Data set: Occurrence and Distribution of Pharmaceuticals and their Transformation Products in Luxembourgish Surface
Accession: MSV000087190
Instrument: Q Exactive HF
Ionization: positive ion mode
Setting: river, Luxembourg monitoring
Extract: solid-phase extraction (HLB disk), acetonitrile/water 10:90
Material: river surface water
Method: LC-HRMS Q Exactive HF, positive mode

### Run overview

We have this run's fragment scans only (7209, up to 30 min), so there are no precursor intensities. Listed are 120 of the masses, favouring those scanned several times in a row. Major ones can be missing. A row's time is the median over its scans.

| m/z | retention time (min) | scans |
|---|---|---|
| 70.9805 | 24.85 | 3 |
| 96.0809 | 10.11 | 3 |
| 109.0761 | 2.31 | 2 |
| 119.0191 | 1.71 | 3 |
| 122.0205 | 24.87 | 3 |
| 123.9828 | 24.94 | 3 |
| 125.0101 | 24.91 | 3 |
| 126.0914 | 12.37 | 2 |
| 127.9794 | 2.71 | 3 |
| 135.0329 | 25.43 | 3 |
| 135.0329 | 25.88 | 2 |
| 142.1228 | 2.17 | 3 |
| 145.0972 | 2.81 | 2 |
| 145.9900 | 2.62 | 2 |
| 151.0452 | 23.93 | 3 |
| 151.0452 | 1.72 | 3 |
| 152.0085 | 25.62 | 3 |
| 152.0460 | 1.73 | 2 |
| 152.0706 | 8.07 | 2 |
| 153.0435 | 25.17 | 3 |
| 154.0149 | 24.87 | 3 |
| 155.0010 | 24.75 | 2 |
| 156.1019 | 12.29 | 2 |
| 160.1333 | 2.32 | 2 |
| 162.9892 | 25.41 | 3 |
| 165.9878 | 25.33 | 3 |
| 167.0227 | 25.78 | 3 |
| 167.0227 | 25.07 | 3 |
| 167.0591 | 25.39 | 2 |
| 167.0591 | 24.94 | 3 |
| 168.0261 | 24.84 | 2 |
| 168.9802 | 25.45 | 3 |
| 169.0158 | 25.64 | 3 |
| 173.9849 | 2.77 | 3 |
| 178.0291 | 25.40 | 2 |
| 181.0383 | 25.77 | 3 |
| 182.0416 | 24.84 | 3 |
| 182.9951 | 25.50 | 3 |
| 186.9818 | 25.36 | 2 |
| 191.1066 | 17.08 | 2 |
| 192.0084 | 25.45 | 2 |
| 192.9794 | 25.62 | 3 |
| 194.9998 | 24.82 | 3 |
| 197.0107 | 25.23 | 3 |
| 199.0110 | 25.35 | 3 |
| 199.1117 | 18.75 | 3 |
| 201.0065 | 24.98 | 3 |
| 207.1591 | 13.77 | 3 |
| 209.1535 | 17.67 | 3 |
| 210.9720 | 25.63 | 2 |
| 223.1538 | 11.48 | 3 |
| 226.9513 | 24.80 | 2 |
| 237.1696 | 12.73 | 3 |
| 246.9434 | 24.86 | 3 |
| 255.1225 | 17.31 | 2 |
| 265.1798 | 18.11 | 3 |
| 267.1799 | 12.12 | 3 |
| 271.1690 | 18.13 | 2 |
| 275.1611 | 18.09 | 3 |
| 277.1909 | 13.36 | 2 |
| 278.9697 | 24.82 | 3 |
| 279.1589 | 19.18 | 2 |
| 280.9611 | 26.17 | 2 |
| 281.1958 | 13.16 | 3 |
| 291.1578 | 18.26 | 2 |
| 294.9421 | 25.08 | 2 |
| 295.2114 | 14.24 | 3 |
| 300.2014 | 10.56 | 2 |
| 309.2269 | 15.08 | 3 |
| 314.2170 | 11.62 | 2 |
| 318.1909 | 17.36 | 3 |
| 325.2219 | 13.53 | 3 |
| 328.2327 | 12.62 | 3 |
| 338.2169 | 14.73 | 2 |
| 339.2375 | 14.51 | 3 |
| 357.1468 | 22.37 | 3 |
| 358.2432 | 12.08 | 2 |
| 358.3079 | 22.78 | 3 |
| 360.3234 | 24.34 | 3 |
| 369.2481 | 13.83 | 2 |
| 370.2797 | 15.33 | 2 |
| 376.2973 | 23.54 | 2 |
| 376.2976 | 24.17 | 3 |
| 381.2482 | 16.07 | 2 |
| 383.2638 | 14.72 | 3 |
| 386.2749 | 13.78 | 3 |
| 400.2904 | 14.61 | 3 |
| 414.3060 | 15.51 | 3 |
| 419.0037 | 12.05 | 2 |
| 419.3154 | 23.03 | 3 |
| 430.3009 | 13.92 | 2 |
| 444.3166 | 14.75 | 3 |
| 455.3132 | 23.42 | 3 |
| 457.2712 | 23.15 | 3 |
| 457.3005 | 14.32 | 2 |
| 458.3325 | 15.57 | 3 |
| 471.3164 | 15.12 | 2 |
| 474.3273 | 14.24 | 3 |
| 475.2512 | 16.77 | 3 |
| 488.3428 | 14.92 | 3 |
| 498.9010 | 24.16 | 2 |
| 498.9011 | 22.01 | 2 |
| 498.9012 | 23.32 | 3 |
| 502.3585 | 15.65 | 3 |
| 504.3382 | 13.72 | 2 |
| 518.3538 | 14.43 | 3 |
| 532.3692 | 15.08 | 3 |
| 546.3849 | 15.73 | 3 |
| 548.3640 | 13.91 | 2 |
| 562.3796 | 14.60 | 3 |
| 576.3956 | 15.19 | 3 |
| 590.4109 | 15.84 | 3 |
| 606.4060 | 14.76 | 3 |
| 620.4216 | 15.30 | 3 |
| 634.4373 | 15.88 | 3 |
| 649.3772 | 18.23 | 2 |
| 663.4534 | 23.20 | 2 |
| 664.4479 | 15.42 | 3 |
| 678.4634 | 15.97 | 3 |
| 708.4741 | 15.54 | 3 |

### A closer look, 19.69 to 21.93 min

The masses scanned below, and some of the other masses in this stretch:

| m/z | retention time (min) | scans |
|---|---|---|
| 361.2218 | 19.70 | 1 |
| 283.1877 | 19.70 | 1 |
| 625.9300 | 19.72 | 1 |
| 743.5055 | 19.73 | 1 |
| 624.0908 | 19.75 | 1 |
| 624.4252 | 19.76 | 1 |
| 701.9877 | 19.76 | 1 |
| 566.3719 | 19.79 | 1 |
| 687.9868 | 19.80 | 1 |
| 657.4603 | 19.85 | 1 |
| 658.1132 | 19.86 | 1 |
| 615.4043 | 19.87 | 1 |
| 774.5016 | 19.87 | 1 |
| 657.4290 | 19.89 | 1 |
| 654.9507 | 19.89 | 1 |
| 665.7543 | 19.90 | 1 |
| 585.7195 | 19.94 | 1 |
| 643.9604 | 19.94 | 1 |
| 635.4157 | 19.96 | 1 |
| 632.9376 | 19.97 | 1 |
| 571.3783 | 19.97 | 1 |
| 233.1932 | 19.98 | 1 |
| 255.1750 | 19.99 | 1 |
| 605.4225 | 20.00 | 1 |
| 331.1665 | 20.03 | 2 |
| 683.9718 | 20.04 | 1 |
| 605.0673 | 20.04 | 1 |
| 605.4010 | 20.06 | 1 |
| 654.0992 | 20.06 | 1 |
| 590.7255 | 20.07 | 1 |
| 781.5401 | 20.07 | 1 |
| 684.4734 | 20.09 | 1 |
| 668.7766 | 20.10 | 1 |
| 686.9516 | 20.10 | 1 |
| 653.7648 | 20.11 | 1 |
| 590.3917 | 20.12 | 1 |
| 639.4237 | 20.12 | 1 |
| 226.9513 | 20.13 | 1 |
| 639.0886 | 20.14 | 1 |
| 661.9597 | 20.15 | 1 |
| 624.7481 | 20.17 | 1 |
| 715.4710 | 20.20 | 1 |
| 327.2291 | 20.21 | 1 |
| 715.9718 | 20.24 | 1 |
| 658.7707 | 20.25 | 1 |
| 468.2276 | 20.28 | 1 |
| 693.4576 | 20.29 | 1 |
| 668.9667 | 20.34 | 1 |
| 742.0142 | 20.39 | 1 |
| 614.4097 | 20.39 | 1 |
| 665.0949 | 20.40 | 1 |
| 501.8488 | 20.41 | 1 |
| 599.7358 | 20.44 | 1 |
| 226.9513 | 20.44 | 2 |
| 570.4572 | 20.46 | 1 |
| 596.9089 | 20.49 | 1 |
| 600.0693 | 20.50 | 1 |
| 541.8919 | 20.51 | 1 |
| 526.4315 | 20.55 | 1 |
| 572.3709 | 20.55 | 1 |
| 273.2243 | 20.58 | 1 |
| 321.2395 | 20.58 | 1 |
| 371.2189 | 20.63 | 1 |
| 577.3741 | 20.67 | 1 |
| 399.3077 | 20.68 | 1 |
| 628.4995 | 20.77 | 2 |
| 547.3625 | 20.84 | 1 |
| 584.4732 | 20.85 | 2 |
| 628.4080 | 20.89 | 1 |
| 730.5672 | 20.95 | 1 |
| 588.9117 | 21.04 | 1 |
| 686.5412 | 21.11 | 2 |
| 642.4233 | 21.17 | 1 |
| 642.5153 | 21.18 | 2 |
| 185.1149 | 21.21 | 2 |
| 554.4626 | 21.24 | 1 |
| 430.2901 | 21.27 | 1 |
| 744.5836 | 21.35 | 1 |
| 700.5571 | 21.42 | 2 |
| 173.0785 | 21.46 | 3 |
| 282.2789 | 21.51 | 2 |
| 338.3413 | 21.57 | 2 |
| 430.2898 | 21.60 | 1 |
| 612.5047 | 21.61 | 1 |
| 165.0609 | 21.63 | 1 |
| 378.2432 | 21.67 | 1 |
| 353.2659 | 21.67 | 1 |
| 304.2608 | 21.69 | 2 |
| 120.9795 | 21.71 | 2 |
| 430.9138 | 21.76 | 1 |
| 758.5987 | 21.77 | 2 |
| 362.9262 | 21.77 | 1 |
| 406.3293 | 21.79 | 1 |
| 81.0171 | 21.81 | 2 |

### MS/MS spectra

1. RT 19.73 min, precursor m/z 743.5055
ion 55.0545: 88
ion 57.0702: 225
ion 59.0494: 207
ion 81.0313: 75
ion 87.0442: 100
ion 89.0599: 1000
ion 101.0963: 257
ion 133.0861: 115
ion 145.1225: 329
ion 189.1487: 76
By mass alone: 145.1225 C8H17O2+, 133.0861 C6H13O3+, 101.0963 C6H13O+, 89.0599 C4H9O2+, 87.0442 C4H7O2+, 59.0494 C3H7O+, 57.0702 C4H9+, 55.0545 C4H7+. Often a marker: 89.0599 (polyethylene glycol unit); isomers are possible. Tentative formulas, best first: C42H72NaO9+ 0.15.

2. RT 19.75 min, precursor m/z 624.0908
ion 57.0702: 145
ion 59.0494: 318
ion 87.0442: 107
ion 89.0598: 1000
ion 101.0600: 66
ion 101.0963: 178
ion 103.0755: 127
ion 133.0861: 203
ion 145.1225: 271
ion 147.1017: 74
By mass alone: 147.1017 C7H15O3+, 145.1225 C8H17O2+, 133.0861 C6H13O3+, 103.0755 C5H11O2+, 101.0963 C6H13O+, 101.0600 C5H9O2+, 89.0598 C4H9O2+, 87.0442 C4H7O2+, 59.0494 C3H7O+, 57.0702 C4H9+. Often a marker: 133.0861 (polyethylene glycol unit), 89.0598 (polyethylene glycol unit); isomers are possible. Tentative formulas, best first: C18H26NO23+ 0.34.

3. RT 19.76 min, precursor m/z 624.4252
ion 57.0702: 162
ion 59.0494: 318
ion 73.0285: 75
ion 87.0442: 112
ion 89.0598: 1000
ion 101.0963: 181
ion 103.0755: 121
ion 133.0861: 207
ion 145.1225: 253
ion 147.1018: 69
By mass alone: 147.1018 C7H15O3+, 145.1225 C8H17O2+, 133.0861 C6H13O3+, 103.0755 C5H11O2+, 101.0963 C6H13O+, 89.0598 C4H9O2+, 87.0442 C4H7O2+, 73.0285 C3H5O2+, 59.0494 C3H7O+, 57.0702 C4H9+. Often a marker: 133.0861 (polyethylene glycol unit), 89.0598 (polyethylene glycol unit); isomers are possible. Tentative formulas, best first: C31H63NO9P+ 0.16.

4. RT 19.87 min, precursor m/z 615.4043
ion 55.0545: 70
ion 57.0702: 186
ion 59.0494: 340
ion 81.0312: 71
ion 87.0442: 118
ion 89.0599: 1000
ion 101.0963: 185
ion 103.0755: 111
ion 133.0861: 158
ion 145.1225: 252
By mass alone: 145.1225 C8H17O2+, 133.0861 C6H13O3+, 103.0755 C5H11O2+, 101.0963 C6H13O+, 89.0599 C4H9O2+, 87.0442 C4H7O2+, 59.0494 C3H7O+, 57.0702 C4H9+, 55.0545 C4H7+. Often a marker: 133.0861 (polyethylene glycol unit), 89.0599 (polyethylene glycol unit); isomers are possible.

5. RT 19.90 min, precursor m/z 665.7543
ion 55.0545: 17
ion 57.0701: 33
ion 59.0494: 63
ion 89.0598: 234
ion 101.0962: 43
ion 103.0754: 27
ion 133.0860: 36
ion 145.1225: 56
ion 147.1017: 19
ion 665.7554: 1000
By mass alone: 147.1017 C7H15O3+, 145.1225 C8H17O2+, 133.0860 C6H13O3+, 103.0754 C5H11O2+, 101.0962 C6H13O+, 89.0598 C4H9O2+, 59.0494 C3H7O+, 57.0701 C4H9+, 55.0545 C4H7+. Often a marker: 133.0860 (polyethylene glycol unit), 89.0598 (polyethylene glycol unit); isomers are possible.

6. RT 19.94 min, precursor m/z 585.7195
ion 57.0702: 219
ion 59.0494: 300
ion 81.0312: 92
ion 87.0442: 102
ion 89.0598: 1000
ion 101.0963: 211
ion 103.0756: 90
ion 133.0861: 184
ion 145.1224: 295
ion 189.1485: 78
By mass alone: 145.1224 C8H17O2+, 133.0861 C6H13O3+, 103.0756 C5H11O2+, 101.0963 C6H13O+, 89.0598 C4H9O2+, 87.0442 C4H7O2+, 59.0494 C3H7O+, 57.0702 C4H9+. Often a marker: 133.0861 (polyethylene glycol unit), 89.0598 (polyethylene glycol unit); isomers are possible.

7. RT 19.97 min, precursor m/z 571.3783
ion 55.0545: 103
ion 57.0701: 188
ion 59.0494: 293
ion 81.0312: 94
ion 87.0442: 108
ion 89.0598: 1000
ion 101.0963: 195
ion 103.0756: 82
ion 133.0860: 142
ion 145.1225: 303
By mass alone: 145.1225 C8H17O2+, 133.0860 C6H13O3+, 103.0756 C5H11O2+, 101.0963 C6H13O+, 89.0598 C4H9O2+, 87.0442 C4H7O2+, 59.0494 C3H7O+, 57.0701 C4H9+, 55.0545 C4H7+. Often a marker: 89.0598 (polyethylene glycol unit); isomers are possible.

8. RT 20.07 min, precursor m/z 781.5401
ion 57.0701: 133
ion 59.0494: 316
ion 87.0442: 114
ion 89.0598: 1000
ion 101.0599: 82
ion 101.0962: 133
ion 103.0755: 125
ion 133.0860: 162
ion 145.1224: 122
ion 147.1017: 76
By mass alone: 147.1017 C7H15O3+, 145.1224 C8H17O2+, 133.0860 C6H13O3+, 103.0755 C5H11O2+, 101.0962 C6H13O+, 101.0599 C5H9O2+, 89.0598 C4H9O2+, 87.0442 C4H7O2+, 59.0494 C3H7O+, 57.0701 C4H9+. Often a marker: 133.0860 (polyethylene glycol unit), 89.0598 (polyethylene glycol unit); isomers are possible.

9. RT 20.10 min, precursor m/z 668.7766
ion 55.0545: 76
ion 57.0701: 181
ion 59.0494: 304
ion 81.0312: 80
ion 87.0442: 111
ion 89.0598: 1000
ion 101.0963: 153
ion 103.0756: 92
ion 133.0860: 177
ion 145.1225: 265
By mass alone: 145.1225 C8H17O2+, 133.0860 C6H13O3+, 103.0756 C5H11O2+, 101.0963 C6H13O+, 89.0598 C4H9O2+, 87.0442 C4H7O2+, 59.0494 C3H7O+, 57.0701 C4H9+, 55.0545 C4H7+. Often a marker: 133.0860 (polyethylene glycol unit), 89.0598 (polyethylene glycol unit); isomers are possible.

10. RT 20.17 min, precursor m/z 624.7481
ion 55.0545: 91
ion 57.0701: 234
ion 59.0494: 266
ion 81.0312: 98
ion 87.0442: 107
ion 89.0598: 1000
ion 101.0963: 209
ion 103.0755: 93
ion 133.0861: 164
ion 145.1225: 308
By mass alone: 145.1225 C8H17O2+, 133.0861 C6H13O3+, 103.0755 C5H11O2+, 101.0963 C6H13O+, 89.0598 C4H9O2+, 87.0442 C4H7O2+, 59.0494 C3H7O+, 57.0701 C4H9+, 55.0545 C4H7+. Often a marker: 133.0861 (polyethylene glycol unit), 89.0598 (polyethylene glycol unit); isomers are possible.

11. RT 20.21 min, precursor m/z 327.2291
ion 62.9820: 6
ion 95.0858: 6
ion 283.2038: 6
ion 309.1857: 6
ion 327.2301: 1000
The ion is C20H32NaO2+. (p = 0.93).
Fragment ions:
  95.0858: C7H11+
  283.2038: C18H28NaO+
  327.2301: precursor

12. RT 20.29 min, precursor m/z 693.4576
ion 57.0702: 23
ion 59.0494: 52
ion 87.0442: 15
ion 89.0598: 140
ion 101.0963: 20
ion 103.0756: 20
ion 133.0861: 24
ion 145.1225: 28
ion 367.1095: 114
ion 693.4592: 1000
By mass alone: 145.1225 C8H17O2+, 133.0861 C6H13O3+, 103.0756 C5H11O2+, 101.0963 C6H13O+, 89.0598 C4H9O2+, 87.0442 C4H7O2+, 59.0494 C3H7O+, 57.0702 C4H9+. Often a marker: 133.0861 (polyethylene glycol unit), 89.0598 (polyethylene glycol unit); isomers are possible.

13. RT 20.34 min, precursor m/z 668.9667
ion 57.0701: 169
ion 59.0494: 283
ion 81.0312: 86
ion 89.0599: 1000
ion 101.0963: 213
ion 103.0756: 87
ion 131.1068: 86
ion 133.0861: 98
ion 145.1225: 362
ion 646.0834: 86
By mass alone: 145.1225 C8H17O2+, 133.0861 C6H13O3+, 131.1068 C7H15O2+, 103.0756 C5H11O2+, 101.0963 C6H13O+, 89.0599 C4H9O2+, 59.0494 C3H7O+, 57.0701 C4H9+. Often a marker: 89.0599 (polyethylene glycol unit); isomers are possible.

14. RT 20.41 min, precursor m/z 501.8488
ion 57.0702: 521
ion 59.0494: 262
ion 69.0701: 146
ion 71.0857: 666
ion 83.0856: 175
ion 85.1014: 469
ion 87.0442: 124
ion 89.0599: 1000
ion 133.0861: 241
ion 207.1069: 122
By mass alone: 133.0861 C6H13O3+, 89.0599 C4H9O2+, 87.0442 C4H7O2+, 85.1014 C6H13+, 83.0856 C6H11+, 71.0857 C5H11+, 69.0701 C5H9+, 59.0494 C3H7O+, 57.0702 C4H9+. Often a marker: 133.0861 (polyethylene glycol unit), 89.0599 (polyethylene glycol unit); isomers are possible.

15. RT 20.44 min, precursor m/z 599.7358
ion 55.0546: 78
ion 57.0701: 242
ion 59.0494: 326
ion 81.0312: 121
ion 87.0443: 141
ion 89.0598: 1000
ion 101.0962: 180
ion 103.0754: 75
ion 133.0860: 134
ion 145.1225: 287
By mass alone: 145.1225 C8H17O2+, 133.0860 C6H13O3+, 103.0754 C5H11O2+, 101.0962 C6H13O+, 89.0598 C4H9O2+, 87.0443 C4H7O2+, 59.0494 C3H7O+, 57.0701 C4H9+, 55.0546 C4H7+. Often a marker: 89.0598 (polyethylene glycol unit); isomers are possible.

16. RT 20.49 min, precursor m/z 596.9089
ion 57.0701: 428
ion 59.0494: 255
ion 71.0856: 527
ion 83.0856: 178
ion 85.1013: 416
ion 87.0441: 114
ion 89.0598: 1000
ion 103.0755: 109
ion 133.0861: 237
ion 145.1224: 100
By mass alone: 145.1224 C8H17O2+, 133.0861 C6H13O3+, 103.0755 C5H11O2+, 89.0598 C4H9O2+, 87.0441 C4H7O2+, 85.1013 C6H13+, 83.0856 C6H11+, 71.0856 C5H11+, 59.0494 C3H7O+, 57.0701 C4H9+. Often a marker: 133.0861 (polyethylene glycol unit), 89.0598 (polyethylene glycol unit); isomers are possible.

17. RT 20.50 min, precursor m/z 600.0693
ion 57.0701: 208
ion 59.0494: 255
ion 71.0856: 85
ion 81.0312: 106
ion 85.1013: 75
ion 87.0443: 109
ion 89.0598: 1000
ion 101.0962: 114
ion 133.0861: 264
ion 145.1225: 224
By mass alone: 145.1225 C8H17O2+, 133.0861 C6H13O3+, 101.0962 C6H13O+, 89.0598 C4H9O2+, 87.0443 C4H7O2+, 85.1013 C6H13+, 71.0856 C5H11+, 59.0494 C3H7O+, 57.0701 C4H9+. Often a marker: 133.0861 (polyethylene glycol unit), 89.0598 (polyethylene glycol unit); isomers are possible.

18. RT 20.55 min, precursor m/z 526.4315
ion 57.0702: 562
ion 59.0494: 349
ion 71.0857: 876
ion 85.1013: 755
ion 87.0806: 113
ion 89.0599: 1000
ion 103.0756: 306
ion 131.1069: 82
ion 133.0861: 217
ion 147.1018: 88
C27H60NO8+; most likely C27H56O8 as [M+NH4]+. No structure assigned. (p = 0.91). Likely class: Organooxygen compounds.
Fragment ions:
  57.0702: C4H9+
  59.0494: C3H7O+
  71.0857: C5H11+
  85.1013: C6H13+
  87.0806: C5H11O+
  103.0756: C5H11O2+
  131.1069: C7H15O2+
  147.1018: C7H15O3+
Possible structures for C27H56O8 [M+NH4]+ (probability):
  CCCCCCCCCCOCC(C)OCC(C)OCC(C)OCCOCCOCCOCCO (in silico) (18%)
  not listed (82%)

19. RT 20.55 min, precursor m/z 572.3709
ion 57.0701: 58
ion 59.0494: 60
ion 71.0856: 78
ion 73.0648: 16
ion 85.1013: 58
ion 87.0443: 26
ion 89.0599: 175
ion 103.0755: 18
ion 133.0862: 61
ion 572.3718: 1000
Tentative formulas, best first: C30H55NO7P+ 0.63. If right, neutral C30H54NO7P, [M+H]+. If C30H55NO7P+: peaks explained: 103.0755 C5H11O2+, 87.0443 C4H7O2+, 85.1013 C6H13+, 73.0648 C4H9O+, 71.0856 C5H11+, 59.0494 C3H7O+, 57.0701 C4H9+.

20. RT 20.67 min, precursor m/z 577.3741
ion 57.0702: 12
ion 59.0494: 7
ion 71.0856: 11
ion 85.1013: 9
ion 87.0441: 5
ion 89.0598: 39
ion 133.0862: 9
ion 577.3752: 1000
C33H53O8+ fits the precursor's mass; [M+H]+ of C33H52O8. Structure not assigned.
Fragment ions:
  57.0702: C4H9+
  59.0494: C3H7O+
  71.0856: C5H11+
  85.1013: C6H13+
  87.0441: C4H7O2+
  577.3752: precursor

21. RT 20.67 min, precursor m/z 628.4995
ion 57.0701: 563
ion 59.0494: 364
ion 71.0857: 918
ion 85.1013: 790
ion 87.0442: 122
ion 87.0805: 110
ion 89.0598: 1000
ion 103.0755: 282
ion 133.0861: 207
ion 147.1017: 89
C32H70NO10+; most likely C32H66O10 as [M+NH4]+. No structure assigned. (p = 0.94). Likely class: Organooxygen compounds.
Fragment ions:
  57.0701: C4H9+
  59.0494: C3H7O+
  71.0857: C5H11+
  85.1013: C6H13+
  87.0442: C4H7O2+
  87.0805: C5H11O+
  89.0598: C4H9O2+
  103.0755: C5H11O2+
  133.0861: C6H13O3+
  147.1017: C7H15O3+
Possible structures for C32H66O10 [M+NH4]+ (probability):
  CCCCCCCCCCOCC(C)OCC(C)OCC(C)OCC(C)OCCOCCOCCOCCOCCO (in silico) (17%)
  not listed (83%)

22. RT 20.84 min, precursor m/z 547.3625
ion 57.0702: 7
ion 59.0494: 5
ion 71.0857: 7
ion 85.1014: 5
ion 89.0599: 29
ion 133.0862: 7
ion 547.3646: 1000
Ion C32H51O7+; neutral C32H50O7, RDBE 8; structure open.
Fragment ions:
  57.0702: C4H9+
  59.0494: C3H7O+
  71.0857: C5H11+
  85.1014: C6H13+
  547.3646: precursor

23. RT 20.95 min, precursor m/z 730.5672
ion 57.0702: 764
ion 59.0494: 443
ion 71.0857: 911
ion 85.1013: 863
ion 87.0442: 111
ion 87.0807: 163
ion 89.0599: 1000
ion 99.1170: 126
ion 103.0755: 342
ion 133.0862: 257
C37H80NO12+; most likely C37H76O12 as [M+NH4]+. No structure assigned. (p = 0.97). Likely class: Organooxygen compounds.
Fragment ions:
  57.0702: C4H9+
  59.0494: C3H7O+
  71.0857: C5H11+
  85.1013: C6H13+
  87.0442: C4H7O2+
  87.0807: C5H11O+
  89.0599: C4H9O2+
  99.1170: C7H15+
  103.0755: C5H11O2+
  133.0862: C6H13O3+
Possible structures for C37H76O12 [M+NH4]+ (probability):
  CCCCCCCCCCCCOCC(C)OCC(C)OCC(C)OCCOCCOCCOCCOCCOCCOCCOCCO (in silico) (12%)
  CCCCCCCCCCCCCCCOCCOCCOCCOCCOCCOCCOCCOCCOCCOCCOCCO (6%)
  not listed (82%)

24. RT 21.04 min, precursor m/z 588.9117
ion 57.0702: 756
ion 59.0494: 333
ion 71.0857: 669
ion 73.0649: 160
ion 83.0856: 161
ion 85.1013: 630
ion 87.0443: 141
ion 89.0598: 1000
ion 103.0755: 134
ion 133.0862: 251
By mass alone: 133.0862 C6H13O3+, 103.0755 C5H11O2+, 89.0598 C4H9O2+, 87.0443 C4H7O2+, 85.1013 C6H13+, 83.0856 C6H11+, 73.0649 C4H9O+, 71.0857 C5H11+, 59.0494 C3H7O+, 57.0702 C4H9+. Often a marker: 133.0862 (polyethylene glycol unit), 89.0598 (polyethylene glycol unit); isomers are possible.

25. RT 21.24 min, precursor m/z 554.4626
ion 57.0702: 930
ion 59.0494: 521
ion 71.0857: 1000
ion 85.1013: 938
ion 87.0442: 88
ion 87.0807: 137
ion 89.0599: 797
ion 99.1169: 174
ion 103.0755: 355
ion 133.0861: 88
C29H64NO8+; most likely C29H60O8 as [M+NH4]+. No structure assigned. (p = 0.99). Likely class: Organooxygen compounds.
Fragment ions:
  57.0702: C4H9+
  59.0494: C3H7O+
  71.0857: C5H11+
  85.1013: C6H13+
  87.0442: C4H7O2+
  87.0807: C5H11O+
  99.1169: C7H15+
  103.0755: C5H11O2+
Possible structures for C29H60O8 [M+NH4]+ (probability):
  CCCCCCCCCCCCOCC(C)OCC(C)OCC(C)OCCOCCOCCOCCO (24%)
  CCCCCCCCCCCCCOCC(C)OCC(C)OCCOCCOCCOCCOCCO (8%)
  CCCCCCCCCCCCCCOCC(C)OCCOCCOCCOCCOCCOCCO (6%)
  CCCCCCCCCCCCCCCOCCOCCOCCOCCOCCOCCOCCO (6%)
  CCCCCCCCCCCOCC(C)OCC(C)OCC(C)OCC(C)OCCOCCOCCO (in silico) (4%)
  not listed (52%)

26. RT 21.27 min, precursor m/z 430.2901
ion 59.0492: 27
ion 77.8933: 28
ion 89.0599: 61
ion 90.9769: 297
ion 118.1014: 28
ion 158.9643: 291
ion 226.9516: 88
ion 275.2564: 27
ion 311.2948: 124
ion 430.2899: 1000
By mass alone: 89.0599 C4H9O2+, 59.0492 C3H7O+. Often a marker: 89.0599 (polyethylene glycol unit); isomers are possible.

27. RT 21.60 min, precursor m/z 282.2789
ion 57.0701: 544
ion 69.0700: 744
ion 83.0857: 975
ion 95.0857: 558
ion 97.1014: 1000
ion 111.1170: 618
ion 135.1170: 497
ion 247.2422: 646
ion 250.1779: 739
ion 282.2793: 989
C18H36NO+; most likely C18H35NO as [M+H]+. No structure assigned. (p = 0.72). Likely class: Fatty Acyls.
Fragment ions:
  57.0701: C4H9+
  69.0700: C5H9+
  83.0857: C6H11+
  95.0857: C7H11+
  97.1014: C7H13+
  111.1170: C8H15+
  135.1170: C10H15+
  247.2422: C18H31+
  282.2793: precursor

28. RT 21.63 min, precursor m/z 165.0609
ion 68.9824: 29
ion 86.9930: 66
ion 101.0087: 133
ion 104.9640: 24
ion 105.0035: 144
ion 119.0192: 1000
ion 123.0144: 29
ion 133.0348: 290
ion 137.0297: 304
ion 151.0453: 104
Reads as magnesium adduct ion (MgC4H13O5+). (p = 0.94)

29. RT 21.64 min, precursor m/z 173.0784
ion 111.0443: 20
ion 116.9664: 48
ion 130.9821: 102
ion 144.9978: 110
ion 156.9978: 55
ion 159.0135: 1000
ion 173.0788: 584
Ion formula probably C6H14NaO4+. This ion alone may not settle the call. Much of the strong signal is not assigned to this ion.

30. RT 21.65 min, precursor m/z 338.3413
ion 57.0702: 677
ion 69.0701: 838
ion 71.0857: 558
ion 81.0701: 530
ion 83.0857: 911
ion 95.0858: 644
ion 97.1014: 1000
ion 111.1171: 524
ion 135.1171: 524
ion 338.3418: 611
C22H44NO+; most likely C22H43NO as [M+H]+. No structure assigned. (p = 0.95). Likely class: Fatty Acyls.
Fragment ions:
  57.0702: C4H9+
  69.0701: C5H9+
  71.0857: C5H11+
  81.0701: C6H9+
  83.0857: C6H11+
  95.0858: C7H11+
  97.1014: C7H13+
  111.1171: C8H15+
  135.1171: C10H15+
  338.3418: precursor

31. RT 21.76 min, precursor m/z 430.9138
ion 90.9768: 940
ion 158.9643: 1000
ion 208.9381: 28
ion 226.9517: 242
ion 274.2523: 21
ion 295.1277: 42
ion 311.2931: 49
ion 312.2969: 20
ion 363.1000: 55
Likely salt cluster ion. (p = 0.84)

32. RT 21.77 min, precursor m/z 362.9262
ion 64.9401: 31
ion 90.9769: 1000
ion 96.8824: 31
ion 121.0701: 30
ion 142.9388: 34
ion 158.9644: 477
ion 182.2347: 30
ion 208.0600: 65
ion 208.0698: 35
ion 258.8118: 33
Likely salt cluster ion. (p = 0.65)

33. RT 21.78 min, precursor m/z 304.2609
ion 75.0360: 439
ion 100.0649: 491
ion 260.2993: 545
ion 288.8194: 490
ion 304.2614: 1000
The ion is C18H35NNaO+. This ion alone may not settle the call.

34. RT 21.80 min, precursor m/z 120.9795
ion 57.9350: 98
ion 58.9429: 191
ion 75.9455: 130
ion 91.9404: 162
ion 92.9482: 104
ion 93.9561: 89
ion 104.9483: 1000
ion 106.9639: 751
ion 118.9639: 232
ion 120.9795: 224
Likely inorganic or metal-containing ion. (p = 0.80)

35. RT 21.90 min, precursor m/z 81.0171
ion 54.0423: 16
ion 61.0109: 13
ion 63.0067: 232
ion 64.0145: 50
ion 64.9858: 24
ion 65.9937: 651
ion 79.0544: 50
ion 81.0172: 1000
Mass differences fit H2O to 63.0067.

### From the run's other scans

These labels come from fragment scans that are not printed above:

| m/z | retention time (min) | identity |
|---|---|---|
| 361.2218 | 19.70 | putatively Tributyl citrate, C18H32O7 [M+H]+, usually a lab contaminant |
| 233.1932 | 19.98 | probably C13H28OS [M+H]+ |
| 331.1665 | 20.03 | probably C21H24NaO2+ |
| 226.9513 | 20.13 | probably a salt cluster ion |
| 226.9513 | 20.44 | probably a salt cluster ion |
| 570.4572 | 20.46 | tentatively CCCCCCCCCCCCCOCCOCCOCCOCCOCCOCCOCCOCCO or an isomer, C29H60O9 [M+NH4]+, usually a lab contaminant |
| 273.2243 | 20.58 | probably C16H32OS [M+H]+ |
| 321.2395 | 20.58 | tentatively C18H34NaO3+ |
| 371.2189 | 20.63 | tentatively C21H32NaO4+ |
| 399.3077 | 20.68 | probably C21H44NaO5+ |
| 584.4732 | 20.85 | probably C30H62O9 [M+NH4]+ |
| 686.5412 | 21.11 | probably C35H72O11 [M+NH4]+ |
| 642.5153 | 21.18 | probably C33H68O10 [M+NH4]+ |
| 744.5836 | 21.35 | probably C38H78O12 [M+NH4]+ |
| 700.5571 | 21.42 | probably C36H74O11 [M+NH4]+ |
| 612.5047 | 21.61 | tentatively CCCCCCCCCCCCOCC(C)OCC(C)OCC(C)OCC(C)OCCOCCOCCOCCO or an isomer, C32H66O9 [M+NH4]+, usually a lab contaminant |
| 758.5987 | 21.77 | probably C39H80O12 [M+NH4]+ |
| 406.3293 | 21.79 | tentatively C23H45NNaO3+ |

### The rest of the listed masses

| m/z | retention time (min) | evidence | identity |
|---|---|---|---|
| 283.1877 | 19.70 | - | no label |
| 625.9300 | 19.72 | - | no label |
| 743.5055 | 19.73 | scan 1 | no label |
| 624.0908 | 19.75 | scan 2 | no label |
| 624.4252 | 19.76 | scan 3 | no label |
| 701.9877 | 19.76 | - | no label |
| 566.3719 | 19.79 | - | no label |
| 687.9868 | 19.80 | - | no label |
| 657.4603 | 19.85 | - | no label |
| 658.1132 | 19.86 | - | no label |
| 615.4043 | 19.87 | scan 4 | no label |
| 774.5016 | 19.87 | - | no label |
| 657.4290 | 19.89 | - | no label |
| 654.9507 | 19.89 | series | probably an ethoxylated polymer, in a series 44.026 Da apart in neutral mass |
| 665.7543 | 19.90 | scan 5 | no label |
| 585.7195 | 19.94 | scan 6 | no label |
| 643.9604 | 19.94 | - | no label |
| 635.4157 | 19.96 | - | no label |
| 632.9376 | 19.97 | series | probably an ethoxylated polymer, in a series 44.026 Da apart in neutral mass |
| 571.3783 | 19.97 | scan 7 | no label |
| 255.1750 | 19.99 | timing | probably [M+Na]+ of the molecule that gives 233.1932 (C13H28OS) |
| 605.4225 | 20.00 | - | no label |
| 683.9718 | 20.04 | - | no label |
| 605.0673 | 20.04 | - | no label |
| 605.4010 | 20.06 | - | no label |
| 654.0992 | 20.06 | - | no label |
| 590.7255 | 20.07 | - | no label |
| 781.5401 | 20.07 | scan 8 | no label |
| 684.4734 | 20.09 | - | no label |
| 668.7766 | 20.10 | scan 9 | no label |
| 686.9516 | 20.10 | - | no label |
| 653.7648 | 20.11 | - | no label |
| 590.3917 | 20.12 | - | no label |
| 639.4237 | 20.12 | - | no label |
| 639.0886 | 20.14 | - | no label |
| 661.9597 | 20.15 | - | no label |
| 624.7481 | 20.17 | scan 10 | no label |
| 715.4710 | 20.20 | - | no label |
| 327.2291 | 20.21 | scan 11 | C20H32NaO2+ |
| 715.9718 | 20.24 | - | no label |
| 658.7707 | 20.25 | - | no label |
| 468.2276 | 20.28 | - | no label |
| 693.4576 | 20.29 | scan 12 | no label |
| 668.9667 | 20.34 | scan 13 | no label |
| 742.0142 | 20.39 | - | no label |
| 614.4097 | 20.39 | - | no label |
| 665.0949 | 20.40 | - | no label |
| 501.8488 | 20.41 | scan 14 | no label |
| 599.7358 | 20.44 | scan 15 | no label |
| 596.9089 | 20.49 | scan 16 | no label |
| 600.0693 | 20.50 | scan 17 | no label |
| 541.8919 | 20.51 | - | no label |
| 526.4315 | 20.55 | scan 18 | probably C27H56O8 [M+NH4]+ |
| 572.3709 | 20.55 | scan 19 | no label |
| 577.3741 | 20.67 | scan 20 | probably C33H52O8 [M+H]+ |
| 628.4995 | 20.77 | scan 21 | probably C32H66O10 [M+NH4]+ |
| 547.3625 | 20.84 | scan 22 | C32H51O7+ |
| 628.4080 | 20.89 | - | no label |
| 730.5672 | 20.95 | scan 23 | probably C37H76O12 [M+NH4]+ |
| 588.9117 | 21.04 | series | probably an ethoxylated polymer, in a series 44.026 Da apart in neutral mass |
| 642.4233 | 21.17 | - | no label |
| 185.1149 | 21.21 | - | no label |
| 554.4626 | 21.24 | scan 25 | probably C29H60O8 [M+NH4]+ |
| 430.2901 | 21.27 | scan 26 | no label |
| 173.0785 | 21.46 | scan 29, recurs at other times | tentatively C6H14NaO4+ (the spectrum may be mixed) (perhaps background, or a peak's tail) |
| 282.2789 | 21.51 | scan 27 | probably C18H35NO [M+H]+ |
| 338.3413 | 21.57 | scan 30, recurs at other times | probably C22H43NO [M+H]+ (perhaps background, or a peak's tail) |
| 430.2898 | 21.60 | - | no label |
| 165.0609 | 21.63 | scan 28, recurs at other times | probably a magnesium adduct ion (perhaps background, or a peak's tail) |
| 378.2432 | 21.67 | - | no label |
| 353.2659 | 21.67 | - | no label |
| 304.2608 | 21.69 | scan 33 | probably C18H35NNaO+ |
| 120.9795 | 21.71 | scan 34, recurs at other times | probably an inorganic or metal-containing ion (perhaps background, or a peak's tail) |
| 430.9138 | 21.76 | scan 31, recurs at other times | probably a salt cluster ion (perhaps background, or a peak's tail) |
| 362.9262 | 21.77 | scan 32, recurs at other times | probably a salt cluster ion (perhaps background, or a peak's tail) |
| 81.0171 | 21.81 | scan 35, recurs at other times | no label (perhaps background, or a peak's tail) |

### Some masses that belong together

- At 19.98 min, 2 masses probably come from one molecule, C13H28OS: 233.1932 [M+H]+ and 255.1750 [M+Na]+.